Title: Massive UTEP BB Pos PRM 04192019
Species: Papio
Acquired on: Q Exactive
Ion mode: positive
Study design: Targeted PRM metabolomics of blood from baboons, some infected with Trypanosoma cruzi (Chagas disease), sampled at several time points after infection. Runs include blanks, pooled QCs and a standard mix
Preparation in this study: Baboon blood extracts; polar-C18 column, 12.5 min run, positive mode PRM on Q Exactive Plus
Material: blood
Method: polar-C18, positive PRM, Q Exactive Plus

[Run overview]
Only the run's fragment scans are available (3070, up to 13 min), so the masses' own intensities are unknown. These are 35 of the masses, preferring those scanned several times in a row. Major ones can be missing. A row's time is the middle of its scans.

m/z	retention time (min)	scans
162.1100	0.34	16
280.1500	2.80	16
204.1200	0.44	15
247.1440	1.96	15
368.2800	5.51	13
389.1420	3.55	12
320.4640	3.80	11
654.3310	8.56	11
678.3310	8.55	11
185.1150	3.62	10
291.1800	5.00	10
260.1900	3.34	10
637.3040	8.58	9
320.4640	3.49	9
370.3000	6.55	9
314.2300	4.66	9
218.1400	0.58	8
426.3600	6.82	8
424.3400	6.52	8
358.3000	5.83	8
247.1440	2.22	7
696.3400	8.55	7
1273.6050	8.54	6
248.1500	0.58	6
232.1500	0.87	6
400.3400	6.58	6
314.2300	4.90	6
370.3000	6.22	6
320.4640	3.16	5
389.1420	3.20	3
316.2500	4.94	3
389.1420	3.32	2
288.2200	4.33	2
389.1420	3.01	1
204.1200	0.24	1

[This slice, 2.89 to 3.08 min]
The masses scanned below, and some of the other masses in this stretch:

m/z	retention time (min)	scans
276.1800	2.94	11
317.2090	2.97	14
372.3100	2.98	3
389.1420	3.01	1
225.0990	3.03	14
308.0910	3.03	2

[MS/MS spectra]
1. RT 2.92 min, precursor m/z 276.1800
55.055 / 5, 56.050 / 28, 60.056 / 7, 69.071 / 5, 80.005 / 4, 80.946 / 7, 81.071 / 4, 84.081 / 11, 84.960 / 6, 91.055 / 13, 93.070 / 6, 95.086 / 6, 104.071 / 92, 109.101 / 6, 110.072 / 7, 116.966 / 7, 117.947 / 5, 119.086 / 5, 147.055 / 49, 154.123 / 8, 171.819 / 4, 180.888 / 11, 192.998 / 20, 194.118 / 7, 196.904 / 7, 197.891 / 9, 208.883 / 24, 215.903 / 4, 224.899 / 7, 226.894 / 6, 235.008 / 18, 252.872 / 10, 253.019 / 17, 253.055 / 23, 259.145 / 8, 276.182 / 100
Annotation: Ion formula C13H26NO5+; adduct and structure open. A better scan would help confirm this.

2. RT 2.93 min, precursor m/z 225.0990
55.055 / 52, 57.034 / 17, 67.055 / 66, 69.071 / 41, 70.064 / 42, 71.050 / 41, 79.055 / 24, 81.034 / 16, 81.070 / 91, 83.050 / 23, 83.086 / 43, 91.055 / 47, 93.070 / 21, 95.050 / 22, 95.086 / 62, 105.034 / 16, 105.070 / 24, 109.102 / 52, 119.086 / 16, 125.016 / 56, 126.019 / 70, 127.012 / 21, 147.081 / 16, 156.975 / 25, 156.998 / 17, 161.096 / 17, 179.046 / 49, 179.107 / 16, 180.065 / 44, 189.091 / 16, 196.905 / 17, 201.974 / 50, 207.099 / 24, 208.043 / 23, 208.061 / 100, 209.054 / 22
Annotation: By mass alone: 126.019 C5H4NO3+, 119.086 C9H11+, 109.102 C8H13+, 105.070 C8H9+, 95.086 C7H11+, 93.070 C7H9+, 91.055 C7H7+, 83.086 C6H11+, 81.070 C6H9+, 79.055 C6H7+, 69.071 C5H9+, 67.055 C5H7+, 57.034 C3H5O+, 55.055 C4H7+.

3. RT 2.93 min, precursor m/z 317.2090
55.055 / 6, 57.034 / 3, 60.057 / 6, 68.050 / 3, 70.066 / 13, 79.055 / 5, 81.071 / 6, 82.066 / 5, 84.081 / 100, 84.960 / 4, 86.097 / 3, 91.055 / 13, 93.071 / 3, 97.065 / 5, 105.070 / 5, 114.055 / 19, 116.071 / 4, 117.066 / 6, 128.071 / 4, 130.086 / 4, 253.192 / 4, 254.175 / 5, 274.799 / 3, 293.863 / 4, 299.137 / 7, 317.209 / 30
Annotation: Tentative composition C15H29N2O5+. Estimated probability 0.83.
Peaks:
55.055: C4H7+
70.066: C4H8N+
79.055: C6H7+
81.071: C6H9+
82.066: C5H8N+
84.081: C5H10N+
91.055: C7H7+
97.065: C6H9O+
105.070: C8H9+
114.055: C5H8NO2+
117.066: C4H9N2O2+
128.071: C6H10NO2+
130.086: C6H12NO2+
253.192: C14H25N2O2+ (CH2O2 + H2O lost)
254.175: C14H24NO3+ (CH5NO2 lost)
317.209: precursor
Chance of each structure for C15H28N2O5 [M+H]+:
9-[[(5S)-5-amino-5-carboxypentyl]amino]-9-oxononanoic acid, NC(CCCCNC(=O)CCCCCCCC(=O)O)C(=O)O 0.34
9-[[(1S)-5-amino-1-carboxypentyl]amino]-9-oxononanoic acid, NCCCCC(NC(=O)CCCCCCCC(=O)O)C(=O)O (in silico) 0.08
other 0.58

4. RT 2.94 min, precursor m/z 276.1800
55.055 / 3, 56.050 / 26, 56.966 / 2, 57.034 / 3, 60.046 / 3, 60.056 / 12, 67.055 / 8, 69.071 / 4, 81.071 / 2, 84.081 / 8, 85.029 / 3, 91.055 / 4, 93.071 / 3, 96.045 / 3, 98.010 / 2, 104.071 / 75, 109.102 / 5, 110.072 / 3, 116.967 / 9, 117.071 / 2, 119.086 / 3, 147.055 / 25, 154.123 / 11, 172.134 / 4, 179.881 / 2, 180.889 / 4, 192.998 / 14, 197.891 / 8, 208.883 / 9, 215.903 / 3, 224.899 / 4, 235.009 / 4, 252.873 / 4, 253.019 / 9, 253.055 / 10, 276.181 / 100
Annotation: C13H26NO5+; most likely C13H25NO5 as [M+H]+. No structure assigned. A better scan would help confirm this. Estimated probability 0.89.
Peaks:
55.055: C4H7+
56.050: C3H6N+
57.034: C3H5O+
67.055: C5H7+
69.071: C5H9+
84.081: C5H10N+
85.029: C4H5O2+
91.055: C7H7+
96.045: C5H6NO+
104.071: C4H10NO2+
109.102: C8H13+
154.123: C9H16NO+
172.134: C9H18NO2+
276.181: precursor
Chance of each structure for C13H25NO5 [M+H]+:
3-hydroxydecanoyl serine, CCCCCCCC(O)CC(=O)NC(CO)C(=O)O 0.19
other 0.81

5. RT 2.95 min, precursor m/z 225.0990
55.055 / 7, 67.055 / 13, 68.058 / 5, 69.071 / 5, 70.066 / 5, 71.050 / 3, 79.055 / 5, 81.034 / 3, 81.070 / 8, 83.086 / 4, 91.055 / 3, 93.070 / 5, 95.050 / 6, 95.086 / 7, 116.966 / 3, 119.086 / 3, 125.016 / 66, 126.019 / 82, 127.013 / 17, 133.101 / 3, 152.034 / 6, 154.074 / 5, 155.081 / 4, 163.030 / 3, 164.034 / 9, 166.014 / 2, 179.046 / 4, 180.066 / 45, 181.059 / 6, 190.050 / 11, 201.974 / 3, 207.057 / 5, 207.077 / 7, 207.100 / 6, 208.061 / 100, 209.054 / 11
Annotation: By mass alone: 126.019 C5H4NO3+, 95.086 C7H11+, 93.070 C7H9+, 81.070 C6H9+, 79.055 C6H7+, 70.066 C4H8N+, 67.055 C5H7+, 55.055 C4H7+.

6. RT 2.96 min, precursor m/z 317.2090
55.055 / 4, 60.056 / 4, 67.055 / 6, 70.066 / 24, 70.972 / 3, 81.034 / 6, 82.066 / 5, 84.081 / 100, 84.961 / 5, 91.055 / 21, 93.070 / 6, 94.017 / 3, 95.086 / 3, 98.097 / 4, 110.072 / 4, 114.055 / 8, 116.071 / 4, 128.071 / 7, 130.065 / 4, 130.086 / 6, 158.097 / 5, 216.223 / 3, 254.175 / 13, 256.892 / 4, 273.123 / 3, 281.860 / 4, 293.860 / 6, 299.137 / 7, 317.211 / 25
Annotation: Tentative composition C15H29N2O5+. A better scan would help confirm this. Estimated probability 0.82.
Peaks:
67.055: C5H7+
70.066: C4H8N+
81.034: C5H5O+
82.066: C5H8N+
84.081: C5H10N+
91.055: C7H7+
93.070: C7H9+
114.055: C5H8NO2+
116.071: C5H10NO2+
128.071: C6H10NO2+
130.065: C9H8N+
130.086: C6H12NO2+
158.097: C11H12N+
254.175: C14H24NO3+ (CH5NO2 lost)
317.211: precursor
Chance of each structure for C15H28N2O5 [M+H]+:
9-[[(5S)-5-amino-5-carboxypentyl]amino]-9-oxononanoic acid, NC(CCCCNC(=O)CCCCCCCC(=O)O)C(=O)O 0.25
9-[[(1S)-5-amino-1-carboxypentyl]amino]-9-oxononanoic acid, NCCCCC(NC(=O)CCCCCCCC(=O)O)C(=O)O (in silico) 0.06
other 0.69

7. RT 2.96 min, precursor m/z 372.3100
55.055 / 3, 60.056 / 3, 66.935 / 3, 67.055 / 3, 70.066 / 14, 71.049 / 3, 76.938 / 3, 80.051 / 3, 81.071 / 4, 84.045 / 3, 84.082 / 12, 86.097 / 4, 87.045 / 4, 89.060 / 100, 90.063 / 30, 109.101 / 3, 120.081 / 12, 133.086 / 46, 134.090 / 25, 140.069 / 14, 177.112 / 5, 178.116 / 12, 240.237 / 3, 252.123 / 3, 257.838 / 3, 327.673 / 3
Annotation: Tentative composition C21H42NO4+. A better scan would help confirm this. Estimated probability 0.69.
Peaks:
70.066: C4H8N+
84.082: C5H10N+
120.081: C8H10N+

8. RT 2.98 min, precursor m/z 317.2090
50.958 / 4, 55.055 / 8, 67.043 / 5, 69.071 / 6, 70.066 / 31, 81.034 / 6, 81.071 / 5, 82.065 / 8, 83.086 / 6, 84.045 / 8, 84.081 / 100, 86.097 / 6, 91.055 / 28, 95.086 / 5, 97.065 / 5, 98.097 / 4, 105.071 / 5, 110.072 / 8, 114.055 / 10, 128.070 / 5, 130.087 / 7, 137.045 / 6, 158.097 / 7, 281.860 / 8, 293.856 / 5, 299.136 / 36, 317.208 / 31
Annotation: C15H29N2O5+; most likely C15H28N2O5 as [M+H]+. No structure assigned. A better scan would help confirm this. Estimated probability 0.91.
Peaks:
55.055: C4H7+
69.071: C5H9+
70.066: C4H8N+
81.034: C5H5O+
81.071: C6H9+
82.065: C5H8N+
83.086: C6H11+
84.045: C4H6NO+
84.081: C5H10N+
86.097: C5H12N+
91.055: C7H7+
95.086: C7H11+
97.065: C6H9O+
98.097: C6H12N+
105.071: C8H9+
114.055: C5H8NO2+
128.070: C6H10NO2+
130.087: C6H12NO2+
137.045: C4H9O5+
158.097: C11H12N+
317.208: precursor

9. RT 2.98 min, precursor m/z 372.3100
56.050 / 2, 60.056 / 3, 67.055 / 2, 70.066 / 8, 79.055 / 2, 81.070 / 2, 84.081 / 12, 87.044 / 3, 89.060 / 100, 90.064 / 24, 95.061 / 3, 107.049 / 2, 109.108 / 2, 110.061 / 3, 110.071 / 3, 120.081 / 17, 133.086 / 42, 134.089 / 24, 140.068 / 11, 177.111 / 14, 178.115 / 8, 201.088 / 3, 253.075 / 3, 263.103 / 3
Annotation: Tentative composition C21H42NO4+. A better scan would help confirm this. Estimated probability 0.70.
Peaks:
70.066: C4H8N+
84.081: C5H10N+
120.081: C8H10N+

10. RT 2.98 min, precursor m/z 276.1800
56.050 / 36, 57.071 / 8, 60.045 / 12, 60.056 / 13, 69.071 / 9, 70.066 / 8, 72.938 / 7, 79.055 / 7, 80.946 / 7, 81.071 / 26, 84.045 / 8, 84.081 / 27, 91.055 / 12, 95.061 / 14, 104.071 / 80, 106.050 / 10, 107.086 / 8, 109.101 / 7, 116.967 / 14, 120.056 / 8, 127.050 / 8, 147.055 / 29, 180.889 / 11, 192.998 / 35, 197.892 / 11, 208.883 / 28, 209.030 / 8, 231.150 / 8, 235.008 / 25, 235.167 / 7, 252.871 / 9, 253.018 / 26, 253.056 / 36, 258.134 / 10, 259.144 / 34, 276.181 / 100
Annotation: Ion formula C13H26NO5+; adduct and structure open. A better scan would help confirm this.

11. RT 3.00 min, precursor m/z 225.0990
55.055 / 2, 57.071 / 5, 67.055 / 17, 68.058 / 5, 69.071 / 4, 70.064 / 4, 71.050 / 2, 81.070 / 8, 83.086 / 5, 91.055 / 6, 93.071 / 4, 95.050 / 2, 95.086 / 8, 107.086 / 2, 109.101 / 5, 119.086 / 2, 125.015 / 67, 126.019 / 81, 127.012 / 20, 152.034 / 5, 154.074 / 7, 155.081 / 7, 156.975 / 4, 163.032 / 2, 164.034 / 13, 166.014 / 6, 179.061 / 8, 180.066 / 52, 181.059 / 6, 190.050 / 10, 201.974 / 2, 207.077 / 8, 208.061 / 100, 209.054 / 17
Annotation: By mass alone: 126.019 C5H4NO3+, 109.101 C8H13+, 95.086 C7H11+, 91.055 C7H7+, 81.070 C6H9+, 67.055 C5H7+.

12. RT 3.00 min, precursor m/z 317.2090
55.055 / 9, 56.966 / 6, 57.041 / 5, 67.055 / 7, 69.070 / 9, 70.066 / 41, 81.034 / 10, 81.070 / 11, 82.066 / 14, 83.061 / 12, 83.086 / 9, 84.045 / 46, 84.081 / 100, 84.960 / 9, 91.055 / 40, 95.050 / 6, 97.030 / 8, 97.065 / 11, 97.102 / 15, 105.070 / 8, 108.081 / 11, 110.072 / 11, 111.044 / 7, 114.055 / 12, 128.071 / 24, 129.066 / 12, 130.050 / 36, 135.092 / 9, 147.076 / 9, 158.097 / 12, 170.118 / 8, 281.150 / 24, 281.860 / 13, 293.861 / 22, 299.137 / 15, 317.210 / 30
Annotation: By mass alone: 130.050 C5H8NO3+, 114.055 C5H8NO2+, 108.081 C7H10N+, 105.070 C8H9+, 97.102 C7H13+, 97.030 C5H5O2+, 91.055 C7H7+, 84.081 C5H10N+, 84.045 C4H6NO+, 83.086 C6H11+, 83.061 C4H7N2+, 82.066 C5H8N+, 81.070 C6H9+, 70.066 C4H8N+, 69.070 C5H9+, 67.055 C5H7+, 55.055 C4H7+.

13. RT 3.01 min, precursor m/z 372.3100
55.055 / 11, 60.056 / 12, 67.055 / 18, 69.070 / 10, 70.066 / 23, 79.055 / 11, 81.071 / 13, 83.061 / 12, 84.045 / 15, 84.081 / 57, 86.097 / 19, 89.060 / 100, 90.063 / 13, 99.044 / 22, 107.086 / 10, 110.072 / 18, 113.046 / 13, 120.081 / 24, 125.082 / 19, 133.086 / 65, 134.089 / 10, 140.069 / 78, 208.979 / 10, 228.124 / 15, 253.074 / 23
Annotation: Tentative composition C21H42NO4+. A better scan would help confirm this. Estimated probability 0.70.
Peaks:
55.055: C4H7+
67.055: C5H7+
69.070: C5H9+
70.066: C4H8N+
79.055: C6H7+
81.071: C6H9+
84.045: C4H6NO+
84.081: C5H10N+
86.097: C5H12N+
99.044: C5H7O2+
107.086: C8H11+
120.081: C8H10N+

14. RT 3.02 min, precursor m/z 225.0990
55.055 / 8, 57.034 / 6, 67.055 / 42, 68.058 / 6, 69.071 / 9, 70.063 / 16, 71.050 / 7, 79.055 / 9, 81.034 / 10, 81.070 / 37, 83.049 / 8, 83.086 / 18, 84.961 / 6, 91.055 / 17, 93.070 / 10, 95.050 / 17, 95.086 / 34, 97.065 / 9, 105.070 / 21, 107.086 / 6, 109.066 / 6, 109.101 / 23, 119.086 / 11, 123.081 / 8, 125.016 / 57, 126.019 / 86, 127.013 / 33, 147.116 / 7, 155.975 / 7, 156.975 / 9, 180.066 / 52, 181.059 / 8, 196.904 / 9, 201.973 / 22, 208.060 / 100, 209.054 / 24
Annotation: By mass alone: 126.019 C5H4NO3+, 119.086 C9H11+, 109.101 C8H13+, 107.086 C8H11+, 105.070 C8H9+, 95.086 C7H11+, 93.070 C7H9+, 91.055 C7H7+, 83.086 C6H11+, 81.070 C6H9+, 79.055 C6H7+, 69.071 C5H9+, 67.055 C5H7+, 57.034 C3H5O+, 55.055 C4H7+.

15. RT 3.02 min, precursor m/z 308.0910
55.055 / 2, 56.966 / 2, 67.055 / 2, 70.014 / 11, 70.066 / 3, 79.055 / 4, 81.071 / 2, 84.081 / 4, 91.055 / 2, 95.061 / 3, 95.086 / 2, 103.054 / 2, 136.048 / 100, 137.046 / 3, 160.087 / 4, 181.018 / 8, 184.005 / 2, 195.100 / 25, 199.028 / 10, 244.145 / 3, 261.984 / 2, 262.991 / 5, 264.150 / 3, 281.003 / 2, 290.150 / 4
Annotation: Candidate ion formulas, none certain: C10H18N3O6S+, score 0.10.

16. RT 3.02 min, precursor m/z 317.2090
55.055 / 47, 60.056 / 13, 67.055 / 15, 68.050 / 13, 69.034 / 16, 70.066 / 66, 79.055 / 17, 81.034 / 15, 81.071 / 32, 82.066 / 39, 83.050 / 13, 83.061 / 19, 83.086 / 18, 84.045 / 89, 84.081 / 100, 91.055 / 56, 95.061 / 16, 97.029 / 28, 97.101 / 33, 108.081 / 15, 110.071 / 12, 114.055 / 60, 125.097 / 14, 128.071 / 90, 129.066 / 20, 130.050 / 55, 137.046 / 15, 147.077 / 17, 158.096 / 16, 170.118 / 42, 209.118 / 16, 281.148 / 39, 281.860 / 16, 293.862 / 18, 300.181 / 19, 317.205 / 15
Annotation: Tentative composition C15H29N2O5+. Estimated probability 0.64.
Peaks:
55.055: C4H7+
67.055: C5H7+
68.050: C4H6N+
69.034: C4H5O+
70.066: C4H8N+
79.055: C6H7+
81.034: C5H5O+
81.071: C6H9+
82.066: C5H8N+
83.050: C5H7O+
83.061: C4H7N2+
83.086: C6H11+
84.045: C4H6NO+
84.081: C5H10N+
91.055: C7H7+
95.061: C5H7N2+
97.029: C5H5O2+
97.101: C7H13+
108.081: C7H10N+
114.055: C5H8NO2+
125.097: C8H13O+
128.071: C6H10NO2+
129.066: C5H9N2O2+
130.050: C5H8NO3+
137.046: C4H9O5+
147.077: C5H11N2O3+
158.096: C11H12N+
170.118: C9H16NO2+
209.118: C12H17O3+
300.181: C15H26NO5+ (NH3 lost)
317.205: precursor

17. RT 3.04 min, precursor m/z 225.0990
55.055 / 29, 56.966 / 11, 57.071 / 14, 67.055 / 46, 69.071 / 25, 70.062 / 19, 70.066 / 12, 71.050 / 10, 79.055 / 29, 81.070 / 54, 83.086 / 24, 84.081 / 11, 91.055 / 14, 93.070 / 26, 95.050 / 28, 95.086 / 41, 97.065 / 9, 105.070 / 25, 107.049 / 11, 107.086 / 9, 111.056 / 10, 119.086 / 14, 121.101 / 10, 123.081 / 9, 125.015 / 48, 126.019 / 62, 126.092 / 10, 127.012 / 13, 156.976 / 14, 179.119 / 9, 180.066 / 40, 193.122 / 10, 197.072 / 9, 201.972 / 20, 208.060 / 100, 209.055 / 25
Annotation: Neutral losses: C2H8NO4P to 84.081. By mass alone: 126.019 C5H4NO3+, 119.086 C9H11+, 111.056 C5H7N2O+, 107.086 C8H11+, 105.070 C8H9+, 95.086 C7H11+, 93.070 C7H9+, 91.055 C7H7+, 84.081 C5H10N+, 83.086 C6H11+, 81.070 C6H9+, 79.055 C6H7+, 70.066 C4H8N+, 69.071 C5H9+, 67.055 C5H7+, 57.071 C4H9+, 55.055 C4H7+.

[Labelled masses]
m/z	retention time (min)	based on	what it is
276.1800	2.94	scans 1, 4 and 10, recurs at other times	probably C13H25NO5 [M+H]+ (perhaps background, or a peak's tail)
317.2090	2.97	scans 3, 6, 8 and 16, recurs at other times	probably C15H28N2O5 [M+H]+ (perhaps background, or a peak's tail)
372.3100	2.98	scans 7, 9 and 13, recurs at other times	tentatively C21H42NO4+ (perhaps background, or a peak's tail)
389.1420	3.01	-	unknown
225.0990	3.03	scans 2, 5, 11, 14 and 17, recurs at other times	unknown (perhaps background, or a peak's tail)
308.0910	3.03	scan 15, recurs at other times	unknown (perhaps background, or a peak's tail)